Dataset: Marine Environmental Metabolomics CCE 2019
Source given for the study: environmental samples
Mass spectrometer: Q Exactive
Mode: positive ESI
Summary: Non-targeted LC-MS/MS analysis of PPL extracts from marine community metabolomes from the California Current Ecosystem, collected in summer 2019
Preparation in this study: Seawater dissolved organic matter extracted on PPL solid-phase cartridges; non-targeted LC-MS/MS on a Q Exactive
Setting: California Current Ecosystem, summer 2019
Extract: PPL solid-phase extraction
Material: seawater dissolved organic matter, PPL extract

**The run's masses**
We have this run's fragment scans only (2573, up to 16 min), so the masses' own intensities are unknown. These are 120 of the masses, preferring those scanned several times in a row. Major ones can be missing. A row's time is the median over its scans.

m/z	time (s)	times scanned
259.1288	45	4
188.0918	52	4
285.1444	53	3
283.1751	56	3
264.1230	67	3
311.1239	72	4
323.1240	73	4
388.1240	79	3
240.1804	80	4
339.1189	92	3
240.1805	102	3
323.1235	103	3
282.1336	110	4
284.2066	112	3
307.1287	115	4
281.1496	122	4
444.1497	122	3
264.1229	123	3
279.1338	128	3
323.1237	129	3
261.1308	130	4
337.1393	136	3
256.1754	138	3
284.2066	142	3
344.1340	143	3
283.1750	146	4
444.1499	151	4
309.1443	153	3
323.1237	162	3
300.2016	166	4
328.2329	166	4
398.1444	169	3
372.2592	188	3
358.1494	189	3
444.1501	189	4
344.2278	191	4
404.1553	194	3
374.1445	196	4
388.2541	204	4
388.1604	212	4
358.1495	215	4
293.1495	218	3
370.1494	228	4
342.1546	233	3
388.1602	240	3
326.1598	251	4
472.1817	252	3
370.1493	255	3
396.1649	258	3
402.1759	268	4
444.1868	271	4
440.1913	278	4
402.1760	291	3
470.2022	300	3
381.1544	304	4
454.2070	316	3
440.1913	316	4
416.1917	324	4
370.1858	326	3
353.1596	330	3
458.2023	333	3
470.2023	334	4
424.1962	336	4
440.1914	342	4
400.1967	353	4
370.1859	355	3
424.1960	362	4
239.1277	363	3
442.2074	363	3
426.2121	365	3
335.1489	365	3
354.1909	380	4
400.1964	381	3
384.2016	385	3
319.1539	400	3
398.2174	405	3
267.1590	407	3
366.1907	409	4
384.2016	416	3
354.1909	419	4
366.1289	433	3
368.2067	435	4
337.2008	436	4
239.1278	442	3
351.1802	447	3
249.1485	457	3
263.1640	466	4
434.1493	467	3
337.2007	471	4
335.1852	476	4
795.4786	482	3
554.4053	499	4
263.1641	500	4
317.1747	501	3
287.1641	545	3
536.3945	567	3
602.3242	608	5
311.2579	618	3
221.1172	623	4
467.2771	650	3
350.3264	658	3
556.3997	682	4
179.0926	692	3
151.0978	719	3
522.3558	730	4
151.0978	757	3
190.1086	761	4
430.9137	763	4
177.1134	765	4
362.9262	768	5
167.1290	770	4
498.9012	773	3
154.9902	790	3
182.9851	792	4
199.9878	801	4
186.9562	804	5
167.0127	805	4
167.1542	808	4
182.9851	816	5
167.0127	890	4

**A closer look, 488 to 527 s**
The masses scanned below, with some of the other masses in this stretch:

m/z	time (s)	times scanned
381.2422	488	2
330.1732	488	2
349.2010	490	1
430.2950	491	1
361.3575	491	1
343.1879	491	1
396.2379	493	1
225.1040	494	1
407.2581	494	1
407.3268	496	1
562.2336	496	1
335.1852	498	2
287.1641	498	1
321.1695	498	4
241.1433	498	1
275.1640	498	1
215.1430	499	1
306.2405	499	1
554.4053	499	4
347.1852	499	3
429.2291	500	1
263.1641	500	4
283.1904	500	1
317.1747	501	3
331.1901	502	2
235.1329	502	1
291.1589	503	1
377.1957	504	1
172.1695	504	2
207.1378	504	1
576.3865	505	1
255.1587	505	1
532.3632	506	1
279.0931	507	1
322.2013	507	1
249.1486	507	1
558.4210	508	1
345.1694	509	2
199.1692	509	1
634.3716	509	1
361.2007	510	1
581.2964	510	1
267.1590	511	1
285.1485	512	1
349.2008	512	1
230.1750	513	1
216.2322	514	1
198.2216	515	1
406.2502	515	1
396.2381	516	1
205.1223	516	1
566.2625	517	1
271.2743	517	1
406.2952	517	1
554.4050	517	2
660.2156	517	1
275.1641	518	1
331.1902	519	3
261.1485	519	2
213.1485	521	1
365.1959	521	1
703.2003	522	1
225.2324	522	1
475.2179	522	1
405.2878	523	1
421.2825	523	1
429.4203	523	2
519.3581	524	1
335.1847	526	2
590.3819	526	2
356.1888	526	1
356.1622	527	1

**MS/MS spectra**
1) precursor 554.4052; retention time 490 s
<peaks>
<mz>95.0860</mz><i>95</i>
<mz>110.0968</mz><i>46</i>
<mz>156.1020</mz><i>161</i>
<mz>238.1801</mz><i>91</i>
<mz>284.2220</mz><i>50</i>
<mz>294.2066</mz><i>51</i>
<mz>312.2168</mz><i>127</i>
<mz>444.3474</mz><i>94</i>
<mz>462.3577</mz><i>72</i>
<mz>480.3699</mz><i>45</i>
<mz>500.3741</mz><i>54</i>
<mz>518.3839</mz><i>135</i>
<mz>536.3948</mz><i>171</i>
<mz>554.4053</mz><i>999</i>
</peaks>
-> C31H56NO7+; most likely C31H55NO7 as [M+H]+. No structure assigned. (p = 0.89).
Peaks:
  95.0860: C7H11+
  110.0968: C7H12N+
  156.1020: C8H14NO2+
  238.1801: C14H24NO2+
  284.2220: C16H30NO3+
  294.2066: C17H28NO3+
  312.2168: C17H30NO4+
  444.3474: C28H46NO3+
  462.3577: C28H48NO4+ (C3H8O3 lost)
  480.3699: C28H50NO5+ (C3H6O2 lost)
  500.3741: C31H50NO4+ (3 H2O lost)
  518.3839: C31H52NO5+ (2 H2O lost)
  536.3948: C31H54NO6+ (H2O lost)
  554.4053: C31H56NO7+ (precursor)

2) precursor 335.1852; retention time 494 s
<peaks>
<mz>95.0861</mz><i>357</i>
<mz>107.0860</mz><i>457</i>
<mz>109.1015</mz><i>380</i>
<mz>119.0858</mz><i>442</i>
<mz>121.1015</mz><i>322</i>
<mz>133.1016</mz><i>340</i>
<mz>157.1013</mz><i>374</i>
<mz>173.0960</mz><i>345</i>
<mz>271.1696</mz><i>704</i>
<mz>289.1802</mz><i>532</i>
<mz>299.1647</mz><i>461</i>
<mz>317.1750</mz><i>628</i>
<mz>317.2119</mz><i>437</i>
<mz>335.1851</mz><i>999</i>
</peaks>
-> The ion is C19H27O5+. (p = 1.00).
Peaks:
  95.0861: C7H11+
  107.0860: C8H11+
  109.1015: C8H13+
  119.0858: C9H11+
  121.1015: C9H13+
  157.1013: C12H13+ (C7H14O5 lost)
  173.0960: C12H13O+ (C7H14O4 lost)
  271.1696: C18H23O2+ (CH2O2 + H2O lost)
  289.1802: C18H25O3+ (CH2O2 lost)
  299.1647: C19H23O3+ (2 H2O lost)
  317.1750: C19H25O4+ (H2O lost)
  335.1851: C19H27O5+ (precursor)

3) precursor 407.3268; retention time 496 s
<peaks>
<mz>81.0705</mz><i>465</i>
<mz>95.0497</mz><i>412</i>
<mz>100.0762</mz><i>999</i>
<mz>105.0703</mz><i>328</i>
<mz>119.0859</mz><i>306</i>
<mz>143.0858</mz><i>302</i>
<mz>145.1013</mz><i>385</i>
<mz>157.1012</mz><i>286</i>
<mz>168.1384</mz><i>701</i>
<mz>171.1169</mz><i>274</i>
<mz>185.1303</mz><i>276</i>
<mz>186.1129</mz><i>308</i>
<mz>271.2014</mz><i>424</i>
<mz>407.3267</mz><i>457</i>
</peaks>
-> C24H43N2O3+; most likely C24H42N2O3 as [M+H]+. No structure assigned. (p = 0.76).
Peaks:
  81.0705: C6H9+
  95.0497: C6H7O+
  100.0762: C5H10NO+
  105.0703: C8H9+
  119.0859: C9H11+
  143.0858: C11H11+
  157.1012: C12H13+
  168.1384: C10H18NO+
  171.1169: C13H15+
  186.1129: C9H16NO3+
  271.2014: C14H27N2O3+ (C10H16 lost)
  407.3267: C24H43N2O3+ (precursor)

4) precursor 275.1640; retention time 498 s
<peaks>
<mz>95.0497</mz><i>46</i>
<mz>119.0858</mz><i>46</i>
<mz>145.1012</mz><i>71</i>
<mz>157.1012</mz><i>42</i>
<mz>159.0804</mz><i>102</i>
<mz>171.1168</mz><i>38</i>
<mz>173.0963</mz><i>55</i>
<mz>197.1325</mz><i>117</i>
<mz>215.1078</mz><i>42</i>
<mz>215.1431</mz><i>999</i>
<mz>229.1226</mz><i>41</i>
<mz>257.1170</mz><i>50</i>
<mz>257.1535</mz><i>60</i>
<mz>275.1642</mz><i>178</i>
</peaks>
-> The ion is C17H23O3+. (p = 1.00).
Peaks:
  95.0497: C6H7O+ (C11H16O2 lost)
  119.0858: C9H11+ (C8H12O3 lost)
  157.1012: C12H13+ (C5H10O3 lost)
  159.0804: C11H11O+ (C6H12O2 lost)
  173.0963: C12H13O+ (C5H10O2 lost)
  197.1325: C15H17+ (C2H6O3 lost)
  215.1078: C14H15O2+ (C3H8O lost)
  215.1431: C15H19O+ (C2H4O2 lost)
  229.1226: C15H17O2+ (C2H6O lost)
  257.1535: C17H21O2+ (H2O lost)
  275.1642: C17H23O3+ (precursor)

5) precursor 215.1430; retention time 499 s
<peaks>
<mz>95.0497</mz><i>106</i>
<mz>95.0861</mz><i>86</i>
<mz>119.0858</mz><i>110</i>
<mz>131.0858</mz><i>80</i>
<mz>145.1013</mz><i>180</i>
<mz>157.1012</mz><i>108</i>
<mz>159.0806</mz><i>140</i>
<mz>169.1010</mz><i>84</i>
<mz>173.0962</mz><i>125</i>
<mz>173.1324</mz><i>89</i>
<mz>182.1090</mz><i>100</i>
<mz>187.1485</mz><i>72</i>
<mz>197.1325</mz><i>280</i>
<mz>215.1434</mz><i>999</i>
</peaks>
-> The ion is C15H19O+. (p = 1.00). Class: Prenol lipids.
Peaks:
  95.0497: C6H7O+ (C9H12 lost)
  95.0861: C7H11+ (C8H8O lost)
  119.0858: C9H11+ (C6H8O lost)
  131.0858: C10H11+ (C5H8O lost)
  157.1012: C12H13+ (C3H6O lost)
  159.0806: C11H11O+ (C4H8 lost)
  169.1010: C13H13+ (C2H6O lost)
  173.0962: C12H13O+ (C3H6 lost)
  173.1324: C13H17+ (C2H2O lost)
  182.1090: C14H14+•
  187.1485: C14H19+ (CO lost)
  197.1325: C15H17+ (H2O lost)
  215.1434: C15H19O+ (precursor)

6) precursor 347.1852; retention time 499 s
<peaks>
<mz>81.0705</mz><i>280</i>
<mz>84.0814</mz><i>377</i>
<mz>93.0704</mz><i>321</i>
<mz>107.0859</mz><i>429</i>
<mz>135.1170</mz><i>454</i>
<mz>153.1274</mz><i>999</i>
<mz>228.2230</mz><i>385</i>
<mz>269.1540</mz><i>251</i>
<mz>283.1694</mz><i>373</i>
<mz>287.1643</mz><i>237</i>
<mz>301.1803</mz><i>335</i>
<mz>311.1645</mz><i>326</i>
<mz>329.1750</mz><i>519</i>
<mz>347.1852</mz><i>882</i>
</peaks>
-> Losses from the precursor: H2O to 329.1750, 2 H2O to 311.1645, CH2O2 to 301.1803, CH2O2 + H2O to 283.1694. Fragments with one fitting formula: 153.1274 C10H17O+, 135.1170 C10H15+, 107.0859 C8H11+, 93.0704 C7H9+, 84.0814 C5H10N+, 81.0705 C6H9+. Commonly read as 84.0814 (lysine or pipecolate immonium), though other structures fit.

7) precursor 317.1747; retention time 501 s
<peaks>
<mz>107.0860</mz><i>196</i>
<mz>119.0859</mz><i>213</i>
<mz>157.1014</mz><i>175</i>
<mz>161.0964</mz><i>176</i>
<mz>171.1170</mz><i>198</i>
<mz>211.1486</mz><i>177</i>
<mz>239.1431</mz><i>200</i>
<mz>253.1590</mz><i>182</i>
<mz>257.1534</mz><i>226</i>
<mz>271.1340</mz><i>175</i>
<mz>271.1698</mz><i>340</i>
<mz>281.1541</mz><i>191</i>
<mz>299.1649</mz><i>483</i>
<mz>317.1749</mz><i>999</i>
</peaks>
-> C19H25O4+; most likely C19H24O4 as [M+H]+. No structure assigned. (p = 0.74).
Peaks:
  107.0860: C8H11+
  119.0859: C9H11+ (C10H14O4 lost)
  157.1014: C12H13+ (C7H12O4 lost)
  161.0964: C11H13O+ (C8H12O3 lost)
  171.1170: C13H15+ (C6H10O4 lost)
  211.1486: C16H19+ (C3H6O4 lost)
  239.1431: C17H19O+ (C2H6O3 lost)
  253.1590: C18H21O+ (CH2O2 + H2O lost)
  257.1534: C17H21O2+ (C2H4O2 lost)
  271.1340: C17H19O3+ (C2H6O lost)
  271.1698: C18H23O2+ (CH2O2 lost)
  281.1541: C19H21O2+ (2 H2O lost)
  299.1649: C19H23O3+ (H2O lost)
  317.1749: C19H25O4+ (precursor)

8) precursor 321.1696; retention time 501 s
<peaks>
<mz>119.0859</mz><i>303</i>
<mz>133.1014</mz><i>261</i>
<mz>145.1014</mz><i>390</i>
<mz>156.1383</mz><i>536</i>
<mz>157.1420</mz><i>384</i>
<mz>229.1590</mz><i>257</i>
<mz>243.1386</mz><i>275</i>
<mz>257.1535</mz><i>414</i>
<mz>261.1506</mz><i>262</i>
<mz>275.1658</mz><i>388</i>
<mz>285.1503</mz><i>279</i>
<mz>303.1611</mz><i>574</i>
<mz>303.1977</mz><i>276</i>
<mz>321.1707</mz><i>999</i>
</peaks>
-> C18H25O5+; most likely C18H24O5 as [M+H]+. No structure assigned. (p = 0.93).
Peaks:
  119.0859: C9H11+
  229.1590: C16H21O+ (C2H4O4 lost)
  243.1386: C16H19O2+ (C2H6O3 lost)
  257.1535: C17H21O2+ (CH2O2 + H2O lost)
  321.1707: C18H25O5+ (precursor)

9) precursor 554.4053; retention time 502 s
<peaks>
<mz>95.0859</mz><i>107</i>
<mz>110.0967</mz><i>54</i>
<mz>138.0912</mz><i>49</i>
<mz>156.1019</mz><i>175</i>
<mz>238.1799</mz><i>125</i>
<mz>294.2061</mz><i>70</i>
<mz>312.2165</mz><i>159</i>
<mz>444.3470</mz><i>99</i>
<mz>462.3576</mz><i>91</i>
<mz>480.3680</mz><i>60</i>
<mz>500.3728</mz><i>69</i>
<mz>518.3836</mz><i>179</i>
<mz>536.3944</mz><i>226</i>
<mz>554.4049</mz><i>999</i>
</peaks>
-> C31H56NO7+; most likely C31H55NO7 as [M+H]+. No structure assigned. (p = 0.89).
Peaks:
  95.0859: C7H11+
  110.0967: C7H12N+
  138.0912: C8H12NO+
  156.1019: C8H14NO2+
  238.1799: C14H24NO2+
  294.2061: C17H28NO3+
  444.3470: C28H46NO3+
  462.3576: C28H48NO4+ (C3H8O3 lost)
  536.3944: C31H54NO6+ (H2O lost)
  554.4049: C31H56NO7+ (precursor)

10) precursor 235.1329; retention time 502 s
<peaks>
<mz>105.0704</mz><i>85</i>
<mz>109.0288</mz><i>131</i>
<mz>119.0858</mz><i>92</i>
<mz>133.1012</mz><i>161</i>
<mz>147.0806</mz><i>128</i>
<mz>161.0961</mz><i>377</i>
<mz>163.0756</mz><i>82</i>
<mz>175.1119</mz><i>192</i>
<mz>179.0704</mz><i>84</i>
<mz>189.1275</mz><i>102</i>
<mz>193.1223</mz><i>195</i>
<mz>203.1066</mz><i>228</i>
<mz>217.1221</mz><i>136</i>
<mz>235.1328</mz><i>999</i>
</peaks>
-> The ion is C14H19O3+. (p = 1.00).
Peaks:
  105.0704: C8H9+ (C6H10O3 lost)
  109.0288: C6H5O2+ (C8H14O lost)
  119.0858: C9H11+ (C5H8O3 lost)
  147.0806: C10H11O+ (C4H8O2 lost)
  161.0961: C11H13O+ (C3H6O2 lost)
  163.0756: C10H11O2+ (C4H8O lost)
  175.1119: C12H15O+ (C2H4O2 lost)
  179.0704: C10H11O3+ (C4H8 lost)
  189.1275: C13H17O+ (CH2O2 lost)
  193.1223: C12H17O2+ (C2H2O lost)
  203.1066: C13H15O2+ (CH4O lost)
  217.1221: C14H17O2+ (H2O lost)
  235.1328: C14H19O3+ (precursor)

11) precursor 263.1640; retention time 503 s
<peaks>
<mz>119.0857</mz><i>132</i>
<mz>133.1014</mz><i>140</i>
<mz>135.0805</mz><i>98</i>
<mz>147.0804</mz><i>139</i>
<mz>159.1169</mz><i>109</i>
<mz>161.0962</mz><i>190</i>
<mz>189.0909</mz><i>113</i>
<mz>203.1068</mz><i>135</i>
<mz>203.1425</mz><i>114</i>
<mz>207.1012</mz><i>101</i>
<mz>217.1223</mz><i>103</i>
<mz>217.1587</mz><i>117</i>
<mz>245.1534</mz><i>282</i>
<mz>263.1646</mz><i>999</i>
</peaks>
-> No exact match. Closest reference: artemisinin, CC1CCC2C(C)C(=O)OC3OC4(C)CCC1C32OO4 ([M+H-H2O]+ 265.1434), shifted by -1.9793 (+CH2 -O). That gives C16H23O3+. The link is tentative.
Peaks:
  119.0857: C9H11+ (C7H12O3 lost)
  135.0805: C9H11O+ (C7H12O2 lost)
  147.0804: C10H11O+ (C6H12O2 lost)
  159.1169: C12H15+ (C4H8O3 lost)
  161.0962: C11H13O+ (C5H10O2 lost)
  189.0909: C12H13O2+ (C4H10O lost)
  203.1425: C14H19O+ (C2H4O2 lost)
  207.1012: C12H15O3+ (C4H8 lost)
  217.1587: C15H21O+ (CH2O2 lost)
  245.1534: C16H21O2+ (H2O lost)
  263.1646: C16H23O3+ (precursor)

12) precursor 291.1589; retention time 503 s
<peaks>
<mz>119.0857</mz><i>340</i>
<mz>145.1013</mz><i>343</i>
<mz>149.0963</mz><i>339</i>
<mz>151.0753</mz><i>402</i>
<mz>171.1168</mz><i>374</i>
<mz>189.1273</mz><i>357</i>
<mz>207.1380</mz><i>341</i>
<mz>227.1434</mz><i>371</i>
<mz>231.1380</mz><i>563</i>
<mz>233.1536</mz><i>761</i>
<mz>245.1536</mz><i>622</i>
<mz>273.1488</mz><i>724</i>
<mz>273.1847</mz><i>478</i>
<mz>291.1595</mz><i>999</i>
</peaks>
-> The ion is C17H23O4+. (p = 1.00).
Peaks:
  119.0857: C9H11+ (C8H12O4 lost)
  149.0963: C10H13O+ (C7H10O3 lost)
  151.0753: C9H11O2+ (C8H12O2 lost)
  171.1168: C13H15+ (C4H8O4 lost)
  189.1273: C13H17O+ (C4H6O3 lost)
  207.1380: C13H19O2+ (C4H4O2 lost)
  227.1434: C16H19O+ (CH2O2 + H2O lost)
  231.1380: C15H19O2+ (C2H4O2 lost)
  233.1536: C15H21O2+ (C2H2O2 lost)
  245.1536: C16H21O2+ (CH2O2 lost)
  273.1488: C17H21O3+ (H2O lost)
  291.1595: C17H23O4+ (precursor)

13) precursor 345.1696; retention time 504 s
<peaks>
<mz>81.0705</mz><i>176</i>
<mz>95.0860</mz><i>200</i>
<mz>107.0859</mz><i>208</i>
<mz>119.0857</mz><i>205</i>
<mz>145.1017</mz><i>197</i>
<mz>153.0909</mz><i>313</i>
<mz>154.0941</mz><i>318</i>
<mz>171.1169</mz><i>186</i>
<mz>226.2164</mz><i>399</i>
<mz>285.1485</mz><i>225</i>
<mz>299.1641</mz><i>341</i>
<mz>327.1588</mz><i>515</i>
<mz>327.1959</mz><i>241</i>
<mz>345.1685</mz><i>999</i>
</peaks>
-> The ion is C20H25O5+. (p = 1.00).
Peaks:
  81.0705: C6H9+
  95.0860: C7H11+
  107.0859: C8H11+
  119.0857: C9H11+
  153.0909: C9H13O2+ (C11H12O3 lost)
  171.1169: C13H15+ (C7H10O5 lost)
  285.1485: C18H21O3+ (C2H4O2 lost)
  299.1641: C19H23O3+ (CH2O2 lost)
  345.1685: C20H25O5+ (precursor)

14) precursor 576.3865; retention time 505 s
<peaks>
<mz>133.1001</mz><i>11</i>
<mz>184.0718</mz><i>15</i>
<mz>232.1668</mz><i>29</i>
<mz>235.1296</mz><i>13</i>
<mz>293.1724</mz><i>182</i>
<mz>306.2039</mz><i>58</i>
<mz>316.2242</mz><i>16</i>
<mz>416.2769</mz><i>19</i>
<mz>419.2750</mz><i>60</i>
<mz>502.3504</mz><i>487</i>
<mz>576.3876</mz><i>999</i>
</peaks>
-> C31H55NNaO7+; most likely C31H55NO7 as [M+Na]+. No structure assigned. (p = 0.95).
Peaks:
  232.1668: C13H23NNaO+
  293.1724: C15H26NaO4+
  306.2039: C16H29NNaO3+
  502.3504: C28H49NNaO5+ (C3H6O2 lost)
  576.3876: C31H55NNaO7+ (precursor)
Candidates for C31H55NO7 [M+Na]+, with the chance of each:
  CCC(=O)OC(CC(OC)C(C)CCC(OC(=O)C1CCCC1)C(C)C(OC)C(C)C=CN(C)C=O)C(C)C 0.06
  CCC(=O)OC(CC(OC)C(C)CCC(OC(=O)C(C)C)C(C)C(OC)C(C)C=CN1CCCC1=O)C(C)C 0.04
  something else 0.90

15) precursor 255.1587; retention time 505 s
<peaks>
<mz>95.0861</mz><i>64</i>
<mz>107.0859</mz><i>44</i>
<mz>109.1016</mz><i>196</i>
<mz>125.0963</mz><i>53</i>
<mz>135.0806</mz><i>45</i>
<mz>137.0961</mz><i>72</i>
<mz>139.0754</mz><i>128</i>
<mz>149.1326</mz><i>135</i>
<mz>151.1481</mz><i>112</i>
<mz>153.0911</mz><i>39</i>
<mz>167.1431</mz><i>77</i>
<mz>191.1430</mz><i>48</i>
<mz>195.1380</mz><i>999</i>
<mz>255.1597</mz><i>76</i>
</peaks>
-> C14H23O4+; most likely C14H22O4 as [M+H]+. No structure assigned. (p = 0.90).
Peaks:
  95.0861: C7H11+ (C7H12O4 lost)
  107.0859: C8H11+ (C6H12O4 lost)
  109.1016: C8H13+ (C6H10O4 lost)
  125.0963: C8H13O+ (C6H10O3 lost)
  135.0806: C9H11O+ (C5H12O3 lost)
  137.0961: C9H13O+ (C5H10O3 lost)
  139.0754: C8H11O2+ (C6H12O2 lost)
  149.1326: C11H17+ (C3H6O4 lost)
  151.1481: C11H19+ (C3H4O4 lost)
  167.1431: C11H19O+ (C3H4O3 lost)
  191.1430: C13H19O+ (CH2O2 + H2O lost)
  195.1380: C12H19O2+ (C2H4O2 lost)
  255.1597: C14H23O4+ (precursor)

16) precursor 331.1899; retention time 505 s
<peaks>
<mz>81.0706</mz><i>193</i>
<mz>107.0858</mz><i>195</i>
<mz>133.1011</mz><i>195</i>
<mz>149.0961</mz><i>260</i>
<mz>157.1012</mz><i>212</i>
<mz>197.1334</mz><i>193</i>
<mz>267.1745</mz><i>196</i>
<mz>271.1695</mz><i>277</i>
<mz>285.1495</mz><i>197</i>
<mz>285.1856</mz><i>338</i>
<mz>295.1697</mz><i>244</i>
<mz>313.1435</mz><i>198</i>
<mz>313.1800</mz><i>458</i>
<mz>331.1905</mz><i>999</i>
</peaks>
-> The ion is C20H27O4+. (p = 0.99).
Peaks:
  81.0706: C6H9+
  107.0858: C8H11+
  149.0961: C10H13O+ (C10H14O3 lost)
  157.1012: C12H13+ (C8H14O4 lost)
  197.1334: C15H17+ (C5H10O4 lost)
  267.1745: C19H23O+ (CH2O2 + H2O lost)
  271.1695: C18H23O2+ (C2H4O2 lost)
  285.1495: C18H21O3+ (C2H6O lost)
  285.1856: C19H25O2+ (CH2O2 lost)
  295.1697: C20H23O2+ (2 H2O lost)
  313.1800: C20H25O3+ (H2O lost)
  331.1905: C20H27O4+ (precursor)

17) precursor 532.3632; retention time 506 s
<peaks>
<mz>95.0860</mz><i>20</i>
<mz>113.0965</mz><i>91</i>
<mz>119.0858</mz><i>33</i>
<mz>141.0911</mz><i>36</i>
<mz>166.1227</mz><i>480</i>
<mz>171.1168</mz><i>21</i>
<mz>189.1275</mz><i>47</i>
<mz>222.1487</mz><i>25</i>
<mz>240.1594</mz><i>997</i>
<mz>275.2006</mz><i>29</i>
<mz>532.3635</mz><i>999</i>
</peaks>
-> Best ion formula, uncertain: C31H50NO6+. (p = 0.61).
Peaks:
  113.0965: C7H13O+
  166.1227: C10H16NO+
  189.1275: C13H17O+
  240.1594: C13H22NO3+
  532.3635: C31H50NO6+ (precursor)

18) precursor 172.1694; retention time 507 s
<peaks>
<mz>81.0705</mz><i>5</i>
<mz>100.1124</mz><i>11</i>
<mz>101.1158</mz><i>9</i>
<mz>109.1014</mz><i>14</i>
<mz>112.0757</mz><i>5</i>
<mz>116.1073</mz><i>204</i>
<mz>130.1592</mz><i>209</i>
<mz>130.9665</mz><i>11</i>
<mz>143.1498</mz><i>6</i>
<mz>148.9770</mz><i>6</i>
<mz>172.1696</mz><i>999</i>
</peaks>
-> C10H22NO+; most likely C10H21NO as [M+H]+. No structure assigned. (p = 0.98). Class: Carboxylic acids and derivatives.
Peaks:
  100.1124: C6H14N+ (C4H8O lost)
  109.1014: C8H13+
  116.1073: C6H14NO+ (C4H8 lost)
  130.1592: C8H20N+ (C2H2O lost)
  172.1696: C10H22NO+ (precursor)
Candidates for C10H21NO [M+H]+, with the chance of each:
  N,N-Dibutylacetamide, CCCCN(CCCC)C(C)=O 0.17
  something else 0.83

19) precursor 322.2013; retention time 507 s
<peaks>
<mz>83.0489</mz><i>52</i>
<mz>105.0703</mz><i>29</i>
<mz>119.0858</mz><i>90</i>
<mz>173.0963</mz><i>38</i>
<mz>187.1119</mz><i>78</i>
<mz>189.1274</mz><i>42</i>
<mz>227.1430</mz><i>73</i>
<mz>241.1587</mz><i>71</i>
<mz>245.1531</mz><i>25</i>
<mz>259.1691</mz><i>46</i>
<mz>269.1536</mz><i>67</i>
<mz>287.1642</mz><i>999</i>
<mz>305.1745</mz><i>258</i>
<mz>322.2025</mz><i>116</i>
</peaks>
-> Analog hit: Psilostachyin B | C=C1C(=O)OC2C1CCC(C)=C1CCC(=O)OC12C | [M+NH4]+ | delta +42.0470 | +C3H6. Formula C18H24O4, [M+NH4]+. The link is tentative.
Peaks:
  105.0703: C8H9+
  119.0858: C9H11+
  187.1119: C13H15O+ (C5H13NO3 lost)
  189.1274: C13H17O+ (C5H11NO3 lost)
  227.1430: C16H19O+
  241.1587: C17H21O+
  259.1691: C17H23O2+ (CH5NO2 lost)
  269.1536: C18H21O2+ (2 H2O + NH3 lost)
  287.1642: C18H23O3+ (H2O + NH3 lost)
  305.1745: C18H25O4+ (NH3 lost)
  322.2025: C18H28NO4+ (precursor)

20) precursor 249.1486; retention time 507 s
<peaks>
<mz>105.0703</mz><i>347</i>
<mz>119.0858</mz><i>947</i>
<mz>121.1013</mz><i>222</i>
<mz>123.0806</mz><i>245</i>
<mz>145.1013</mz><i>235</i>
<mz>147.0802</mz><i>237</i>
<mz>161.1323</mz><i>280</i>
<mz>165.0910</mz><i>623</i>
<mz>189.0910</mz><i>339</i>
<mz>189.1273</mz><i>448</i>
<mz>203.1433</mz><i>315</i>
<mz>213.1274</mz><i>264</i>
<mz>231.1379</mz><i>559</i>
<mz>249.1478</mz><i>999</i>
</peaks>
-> The ion is C15H21O3+. (p = 1.00).
Peaks:
  105.0703: C8H9+ (C7H12O3 lost)
  119.0858: C9H11+ (C6H10O3 lost)
  121.1013: C9H13+ (C6H8O3 lost)
  123.0806: C8H11O+ (C7H10O2 lost)
  147.0802: C10H11O+ (C5H10O2 lost)
  161.1323: C12H17+ (C3H4O3 lost)
  165.0910: C10H13O2+ (C5H8O lost)
  189.0910: C12H13O2+ (C3H8O lost)
  189.1273: C13H17O+ (C2H4O2 lost)
  203.1433: C14H19O+ (CH2O2 lost)
  213.1274: C15H17O+ (2 H2O lost)
  231.1379: C15H19O2+ (H2O lost)
  249.1478: C15H21O3+ (precursor)

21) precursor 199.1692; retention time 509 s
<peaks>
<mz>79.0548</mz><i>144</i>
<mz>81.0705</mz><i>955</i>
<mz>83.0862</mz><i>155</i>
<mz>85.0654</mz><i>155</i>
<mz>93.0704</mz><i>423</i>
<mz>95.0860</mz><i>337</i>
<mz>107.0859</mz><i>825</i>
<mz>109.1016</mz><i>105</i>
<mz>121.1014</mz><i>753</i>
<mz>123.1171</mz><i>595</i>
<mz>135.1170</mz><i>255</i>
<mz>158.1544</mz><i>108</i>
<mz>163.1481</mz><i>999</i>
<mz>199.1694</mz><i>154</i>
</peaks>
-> The ion is C12H23O2+. (p = 1.00).
Peaks:
  79.0548: C6H7+
  81.0705: C6H9+ (C6H14O2 lost)
  83.0862: C6H11+ (C6H12O2 lost)
  85.0654: C5H9O+ (C7H14O lost)
  93.0704: C7H9+
  95.0860: C7H11+ (C5H12O2 lost)
  107.0859: C8H11+
  109.1016: C8H13+ (C4H10O2 lost)
  121.1014: C9H13+
  123.1171: C9H15+ (C3H8O2 lost)
  135.1170: C10H15+
  163.1481: C12H19+ (2 H2O lost)
  199.1694: C12H23O2+ (precursor)

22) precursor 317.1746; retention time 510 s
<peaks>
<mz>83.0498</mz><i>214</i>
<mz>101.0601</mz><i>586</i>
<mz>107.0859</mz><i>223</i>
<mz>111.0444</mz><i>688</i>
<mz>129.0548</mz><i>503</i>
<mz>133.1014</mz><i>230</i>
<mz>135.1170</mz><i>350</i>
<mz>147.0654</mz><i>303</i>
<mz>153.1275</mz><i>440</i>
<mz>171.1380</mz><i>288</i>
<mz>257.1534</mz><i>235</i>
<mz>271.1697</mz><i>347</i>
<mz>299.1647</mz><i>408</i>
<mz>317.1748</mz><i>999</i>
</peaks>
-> The ion is C19H25O4+. (p = 0.99).
Peaks:
  83.0498: C5H7O+
  101.0601: C5H9O2+
  107.0859: C8H11+
  111.0444: C6H7O2+
  129.0548: C6H9O3+ (C13H16O lost)
  135.1170: C10H15+ (C9H10O4 lost)
  147.0654: C6H11O4+ (C13H14 lost)
  153.1275: C10H17O+ (C9H8O3 lost)
  171.1380: C10H19O2+ (C9H6O2 lost)
  257.1534: C17H21O2+ (C2H4O2 lost)
  271.1697: C18H23O2+ (CH2O2 lost)
  299.1647: C19H23O3+ (H2O lost)
  317.1748: C19H25O4+ (precursor)

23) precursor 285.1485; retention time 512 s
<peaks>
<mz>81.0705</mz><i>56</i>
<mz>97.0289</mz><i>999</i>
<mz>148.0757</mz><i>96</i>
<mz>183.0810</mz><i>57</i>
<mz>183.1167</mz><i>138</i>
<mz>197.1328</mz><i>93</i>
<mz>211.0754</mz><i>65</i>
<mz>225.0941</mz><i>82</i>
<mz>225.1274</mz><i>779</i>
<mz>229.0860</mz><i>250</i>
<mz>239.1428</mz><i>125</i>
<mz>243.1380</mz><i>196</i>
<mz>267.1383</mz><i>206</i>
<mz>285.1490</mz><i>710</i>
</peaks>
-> The ion is C18H21O3+. (p = 1.00).
Peaks:
  81.0705: C6H9+
  97.0289: C5H5O2+ (C13H16O lost)
  183.0810: C13H11O+ (C5H10O2 lost)
  183.1167: C14H15+ (C4H6O3 lost)
  197.1328: C15H17+ (C3H4O3 lost)
  211.0754: C14H11O2+ (C4H10O lost)
  225.1274: C16H17O+ (C2H4O2 lost)
  229.0860: C14H13O3+ (C4H8 lost)
  239.1428: C17H19O+ (CH2O2 lost)
  243.1380: C16H19O2+ (C2H2O lost)
  267.1383: C18H19O2+ (H2O lost)
  285.1490: C18H21O3+ (precursor)

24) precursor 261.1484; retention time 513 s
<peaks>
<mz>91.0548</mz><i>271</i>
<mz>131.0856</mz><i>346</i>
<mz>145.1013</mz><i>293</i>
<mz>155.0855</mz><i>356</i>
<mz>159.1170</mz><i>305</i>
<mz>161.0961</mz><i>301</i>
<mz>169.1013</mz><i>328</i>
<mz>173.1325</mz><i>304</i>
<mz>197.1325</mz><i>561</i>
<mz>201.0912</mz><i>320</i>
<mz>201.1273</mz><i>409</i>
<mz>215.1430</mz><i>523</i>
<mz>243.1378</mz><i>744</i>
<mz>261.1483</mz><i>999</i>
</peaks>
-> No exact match. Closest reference: Damsin, C=C1C(=O)OC2C1CCC(C)C1CCC(=O)C12C ([M+H]+ 249.1485), shifted by +12.0000 (+C). So [M+H]+ of C16H20O3. The link is tentative.
Peaks:
  91.0548: C7H7+ (C9H14O3 lost)
  131.0856: C10H11+ (C6H10O3 lost)
  155.0855: C12H11+ (C4H10O3 lost)
  159.1170: C12H15+ (C4H6O3 lost)
  161.0961: C11H13O+ (C5H8O2 lost)
  169.1013: C13H13+ (C3H8O3 lost)
  173.1325: C13H17+ (C3H4O3 lost)
  197.1325: C15H17+ (CH2O2 + H2O lost)
  201.0912: C13H13O2+ (C3H8O lost)
  201.1273: C14H17O+ (C2H4O2 lost)
  215.1430: C15H19O+ (CH2O2 lost)
  243.1378: C16H19O2+ (H2O lost)
  261.1483: C16H21O3+ (precursor)

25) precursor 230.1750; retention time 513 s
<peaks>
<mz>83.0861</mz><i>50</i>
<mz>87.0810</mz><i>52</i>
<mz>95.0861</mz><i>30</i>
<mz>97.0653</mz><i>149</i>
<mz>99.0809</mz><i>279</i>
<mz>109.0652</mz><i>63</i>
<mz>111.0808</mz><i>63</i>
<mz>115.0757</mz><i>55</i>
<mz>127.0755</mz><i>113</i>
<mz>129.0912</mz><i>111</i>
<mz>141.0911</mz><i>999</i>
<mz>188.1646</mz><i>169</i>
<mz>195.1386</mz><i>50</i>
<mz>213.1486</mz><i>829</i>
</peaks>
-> C12H24NO3+; most likely C12H20O3 as [M+NH4]+. No structure assigned. (p = 0.93).
Peaks:
  83.0861: C6H11+ (C6H13NO3 lost)
  87.0810: C5H11O+ (C7H13NO2 lost)
  97.0653: C6H9O+ (C6H15NO2 lost)
  99.0809: C6H11O+ (C6H13NO2 lost)
  109.0652: C7H9O+
  111.0808: C7H11O+ (C5H13NO2 lost)
  115.0757: C6H11O2+ (C6H13NO lost)
  127.0755: C7H11O2+ (C5H13NO lost)
  129.0912: C7H13O2+ (C5H11NO lost)
  141.0911: C8H13O2+ (C4H11NO lost)
  188.1646: C10H22NO2+ (C2H2O lost)
  195.1386: C12H19O2+ (H2O + NH3 lost)
  213.1486: C12H21O3+ (NH3 lost)

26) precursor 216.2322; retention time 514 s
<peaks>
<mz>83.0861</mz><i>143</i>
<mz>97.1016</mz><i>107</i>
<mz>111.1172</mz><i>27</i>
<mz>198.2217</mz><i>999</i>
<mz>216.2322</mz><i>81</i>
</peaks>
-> Tentatively the lipid SPB 13:0;O (C13H29NO, [M+H]+). (p = 0.59).
Peaks:
  83.0861: C6H11+
  97.1016: C7H13+
  198.2217: C13H28N+ (H2O lost)
  216.2322: C13H30NO+ (precursor)

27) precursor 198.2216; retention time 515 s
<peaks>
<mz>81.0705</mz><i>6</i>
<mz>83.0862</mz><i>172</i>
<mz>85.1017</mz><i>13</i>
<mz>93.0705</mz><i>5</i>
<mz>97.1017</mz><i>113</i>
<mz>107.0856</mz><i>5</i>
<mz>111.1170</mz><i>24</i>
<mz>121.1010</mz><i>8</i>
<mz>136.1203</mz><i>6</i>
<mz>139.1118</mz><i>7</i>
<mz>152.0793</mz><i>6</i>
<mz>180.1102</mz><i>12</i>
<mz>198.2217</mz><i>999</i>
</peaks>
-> Elutes with scan 26, and together they fit one molecule, C13H29NO, as [M+H]+ there and [M+H-H2O]+ here. The ion is then C13H28N+.
Peaks:
  83.0862: C6H11+ (C7H17N lost)
  85.1017: C6H13+ (C7H15N lost)
  97.1017: C7H13+ (C6H15N lost)
  111.1170: C8H15+ (C5H13N lost)
  198.2217: C13H28N+ (precursor)

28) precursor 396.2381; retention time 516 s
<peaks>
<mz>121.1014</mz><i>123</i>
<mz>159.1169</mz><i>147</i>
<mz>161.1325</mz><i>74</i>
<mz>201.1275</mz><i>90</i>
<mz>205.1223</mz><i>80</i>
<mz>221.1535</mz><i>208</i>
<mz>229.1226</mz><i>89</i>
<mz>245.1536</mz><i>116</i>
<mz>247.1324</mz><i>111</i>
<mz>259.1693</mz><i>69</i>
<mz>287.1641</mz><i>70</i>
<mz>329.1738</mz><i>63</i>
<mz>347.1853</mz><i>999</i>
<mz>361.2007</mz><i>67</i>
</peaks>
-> C21H34NO6+; most likely C21H30O6 as [M+NH4]+. No structure assigned. (p = 0.99).
Peaks:
  121.1014: C9H13+
  159.1169: C12H15+
  161.1325: C12H17+
  201.1275: C14H17O+ (C7H17NO5 lost)
  205.1223: C13H17O2+ (C8H17NO4 lost)
  221.1535: C14H21O2+ (C7H13NO4 lost)
  245.1536: C16H21O2+ (C5H13NO4 lost)
  259.1693: C17H23O2+ (C4H11NO4 lost)
  287.1641: C18H23O3+
  347.1853: C20H27O5+

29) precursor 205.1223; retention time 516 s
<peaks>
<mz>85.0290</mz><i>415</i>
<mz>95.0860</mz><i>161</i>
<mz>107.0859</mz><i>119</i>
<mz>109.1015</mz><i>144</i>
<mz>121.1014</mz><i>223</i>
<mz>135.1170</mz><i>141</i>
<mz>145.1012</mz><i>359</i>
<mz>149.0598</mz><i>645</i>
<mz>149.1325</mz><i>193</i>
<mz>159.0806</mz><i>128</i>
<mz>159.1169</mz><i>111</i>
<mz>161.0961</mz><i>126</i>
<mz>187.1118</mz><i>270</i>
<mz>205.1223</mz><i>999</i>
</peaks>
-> The ion is C13H17O2+. (p = 1.00).
Peaks:
  85.0290: C4H5O2+ (C9H12 lost)
  95.0860: C7H11+ (C6H6O2 lost)
  107.0859: C8H11+ (C5H6O2 lost)
  109.1015: C8H13+ (C5H4O2 lost)
  121.1014: C9H13+ (C4H4O2 lost)
  135.1170: C10H15+ (C3H2O2 lost)
  149.0598: C9H9O2+ (C4H8 lost)
  149.1325: C11H17+ (C2O2 lost)
  159.0806: C11H11O+ (C2H6O lost)
  159.1169: C12H15+ (CH2O2 lost)
  161.0961: C11H13O+ (C2H4O lost)
  187.1118: C13H15O+ (H2O lost)
  205.1223: C13H17O2+ (precursor)

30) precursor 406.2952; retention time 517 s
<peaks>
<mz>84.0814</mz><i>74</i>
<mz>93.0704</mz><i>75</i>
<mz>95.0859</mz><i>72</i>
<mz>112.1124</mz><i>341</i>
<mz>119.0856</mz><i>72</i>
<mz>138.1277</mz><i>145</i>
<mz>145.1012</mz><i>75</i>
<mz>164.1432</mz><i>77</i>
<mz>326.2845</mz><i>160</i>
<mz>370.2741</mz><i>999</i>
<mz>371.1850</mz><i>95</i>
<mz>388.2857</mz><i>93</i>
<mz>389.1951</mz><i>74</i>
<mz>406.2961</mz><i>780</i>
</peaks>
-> The ion is C24H40NO4+. (p = 0.99).
Peaks:
  84.0814: C5H10N+
  93.0704: C7H9+
  95.0859: C7H11+
  112.1124: C7H14N+
  119.0856: C9H11+
  138.1277: C9H16N+
  164.1432: C11H18N+
  326.2845: C23H36N+ (CH4O4 lost)
  370.2741: C24H36NO2+ (2 H2O lost)
  388.2857: C24H38NO3+ (H2O lost)
  406.2961: C24H40NO4+ (precursor)

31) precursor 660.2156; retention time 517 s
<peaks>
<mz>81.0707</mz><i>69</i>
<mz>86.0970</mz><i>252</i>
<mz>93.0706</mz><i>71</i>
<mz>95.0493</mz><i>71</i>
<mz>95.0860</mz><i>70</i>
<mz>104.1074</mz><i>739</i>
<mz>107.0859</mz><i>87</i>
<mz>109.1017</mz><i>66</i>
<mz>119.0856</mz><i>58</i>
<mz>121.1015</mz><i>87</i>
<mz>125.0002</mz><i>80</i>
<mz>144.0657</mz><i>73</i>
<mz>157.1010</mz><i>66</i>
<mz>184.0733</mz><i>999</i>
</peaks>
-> Fragments with one fitting formula: 144.0657 C6H10NO3+, 121.1015 C9H13+, 119.0856 C9H11+, 109.1017 C8H13+, 107.0859 C8H11+, 104.1074 C5H14NO+, 95.0860 C7H11+, 95.0493 C6H7O+, 86.0970 C5H12N+. Commonly read as 104.1074 (choline), though other structures fit.

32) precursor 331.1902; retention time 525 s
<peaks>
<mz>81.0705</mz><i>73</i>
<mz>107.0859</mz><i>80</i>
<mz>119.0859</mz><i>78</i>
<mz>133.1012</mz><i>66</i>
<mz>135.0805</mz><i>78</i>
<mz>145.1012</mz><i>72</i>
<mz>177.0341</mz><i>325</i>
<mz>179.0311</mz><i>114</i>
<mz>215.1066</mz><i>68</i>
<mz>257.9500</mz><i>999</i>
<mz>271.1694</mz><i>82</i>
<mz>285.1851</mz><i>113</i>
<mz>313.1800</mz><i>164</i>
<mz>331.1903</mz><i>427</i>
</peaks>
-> The ion is C20H27O4+.

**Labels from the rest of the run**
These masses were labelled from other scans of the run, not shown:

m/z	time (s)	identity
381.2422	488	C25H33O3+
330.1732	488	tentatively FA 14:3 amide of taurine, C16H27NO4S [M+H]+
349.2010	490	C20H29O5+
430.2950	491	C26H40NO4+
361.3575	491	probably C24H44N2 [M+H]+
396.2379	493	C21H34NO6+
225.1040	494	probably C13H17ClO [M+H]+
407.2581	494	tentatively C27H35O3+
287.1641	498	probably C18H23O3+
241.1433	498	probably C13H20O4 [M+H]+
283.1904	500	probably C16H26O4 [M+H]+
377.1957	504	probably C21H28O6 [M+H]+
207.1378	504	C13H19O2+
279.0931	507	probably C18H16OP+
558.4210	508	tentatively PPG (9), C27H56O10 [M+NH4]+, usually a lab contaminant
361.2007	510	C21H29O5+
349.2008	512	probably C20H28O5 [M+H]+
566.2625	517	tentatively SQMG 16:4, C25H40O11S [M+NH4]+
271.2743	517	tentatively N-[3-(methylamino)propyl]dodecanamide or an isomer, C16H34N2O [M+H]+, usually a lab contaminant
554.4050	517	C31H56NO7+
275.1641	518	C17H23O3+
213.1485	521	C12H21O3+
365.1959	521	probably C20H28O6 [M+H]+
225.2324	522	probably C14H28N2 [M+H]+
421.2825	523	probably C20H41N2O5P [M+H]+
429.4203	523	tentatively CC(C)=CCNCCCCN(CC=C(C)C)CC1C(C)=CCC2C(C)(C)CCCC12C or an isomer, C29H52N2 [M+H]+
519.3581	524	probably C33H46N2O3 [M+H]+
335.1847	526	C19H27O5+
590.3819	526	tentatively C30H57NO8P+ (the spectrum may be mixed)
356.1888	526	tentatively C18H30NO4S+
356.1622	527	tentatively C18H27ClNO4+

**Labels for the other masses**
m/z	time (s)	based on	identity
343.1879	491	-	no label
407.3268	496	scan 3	probably C24H42N2O3 [M+H]+
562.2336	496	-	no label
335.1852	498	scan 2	C19H27O5+
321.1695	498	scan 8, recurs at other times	probably C18H24O5 [M+H]+ (perhaps background, or a peak's tail)
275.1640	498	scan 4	C17H23O3+
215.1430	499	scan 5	C15H19O+
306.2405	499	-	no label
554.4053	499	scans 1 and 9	probably C31H55NO7 [M+H]+
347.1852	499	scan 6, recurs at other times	no label (perhaps background, or a peak's tail)
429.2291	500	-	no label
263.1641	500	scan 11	C16H23O3+
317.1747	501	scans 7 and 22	probably C19H24O4 [M+H]+
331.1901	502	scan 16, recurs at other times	C20H27O4+ (perhaps background, or a peak's tail)
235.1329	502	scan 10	C14H19O3+
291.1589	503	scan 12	C17H23O4+
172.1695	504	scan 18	probably C10H21NO [M+H]+
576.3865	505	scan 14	probably C31H55NO7 [M+Na]+
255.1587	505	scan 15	probably C14H22O4 [M+H]+
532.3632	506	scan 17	tentatively C31H50NO6+
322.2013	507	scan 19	probably C18H24O4 [M+NH4]+
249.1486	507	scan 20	C15H21O3+
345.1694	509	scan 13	C20H25O5+
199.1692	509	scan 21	C12H23O2+
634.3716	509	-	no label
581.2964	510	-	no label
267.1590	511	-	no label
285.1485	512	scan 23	C18H21O3+
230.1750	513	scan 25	probably C12H20O3 [M+NH4]+
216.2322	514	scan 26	tentatively SPB 13:0;O, C13H29NO [M+H]+
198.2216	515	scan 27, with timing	probably [M+H-H2O]+ of the molecule that gives 216.2322 (tentatively SPB 13:0;O)
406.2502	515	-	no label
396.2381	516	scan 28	probably C21H30O6 [M+NH4]+
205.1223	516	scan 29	C13H17O2+
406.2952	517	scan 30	C24H40NO4+
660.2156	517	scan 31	no label
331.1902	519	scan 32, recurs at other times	probably C20H27O4+ (perhaps background, or a peak's tail)
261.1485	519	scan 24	probably C16H20O3 [M+H]+
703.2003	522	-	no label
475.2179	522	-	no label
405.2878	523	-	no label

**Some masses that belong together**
- At 514 s, 2 masses probably come from one molecule, tentatively SPB 13:0;O (C13H29NO): 216.2322 [M+H]+ and 198.2216 [M+H-H2O]+.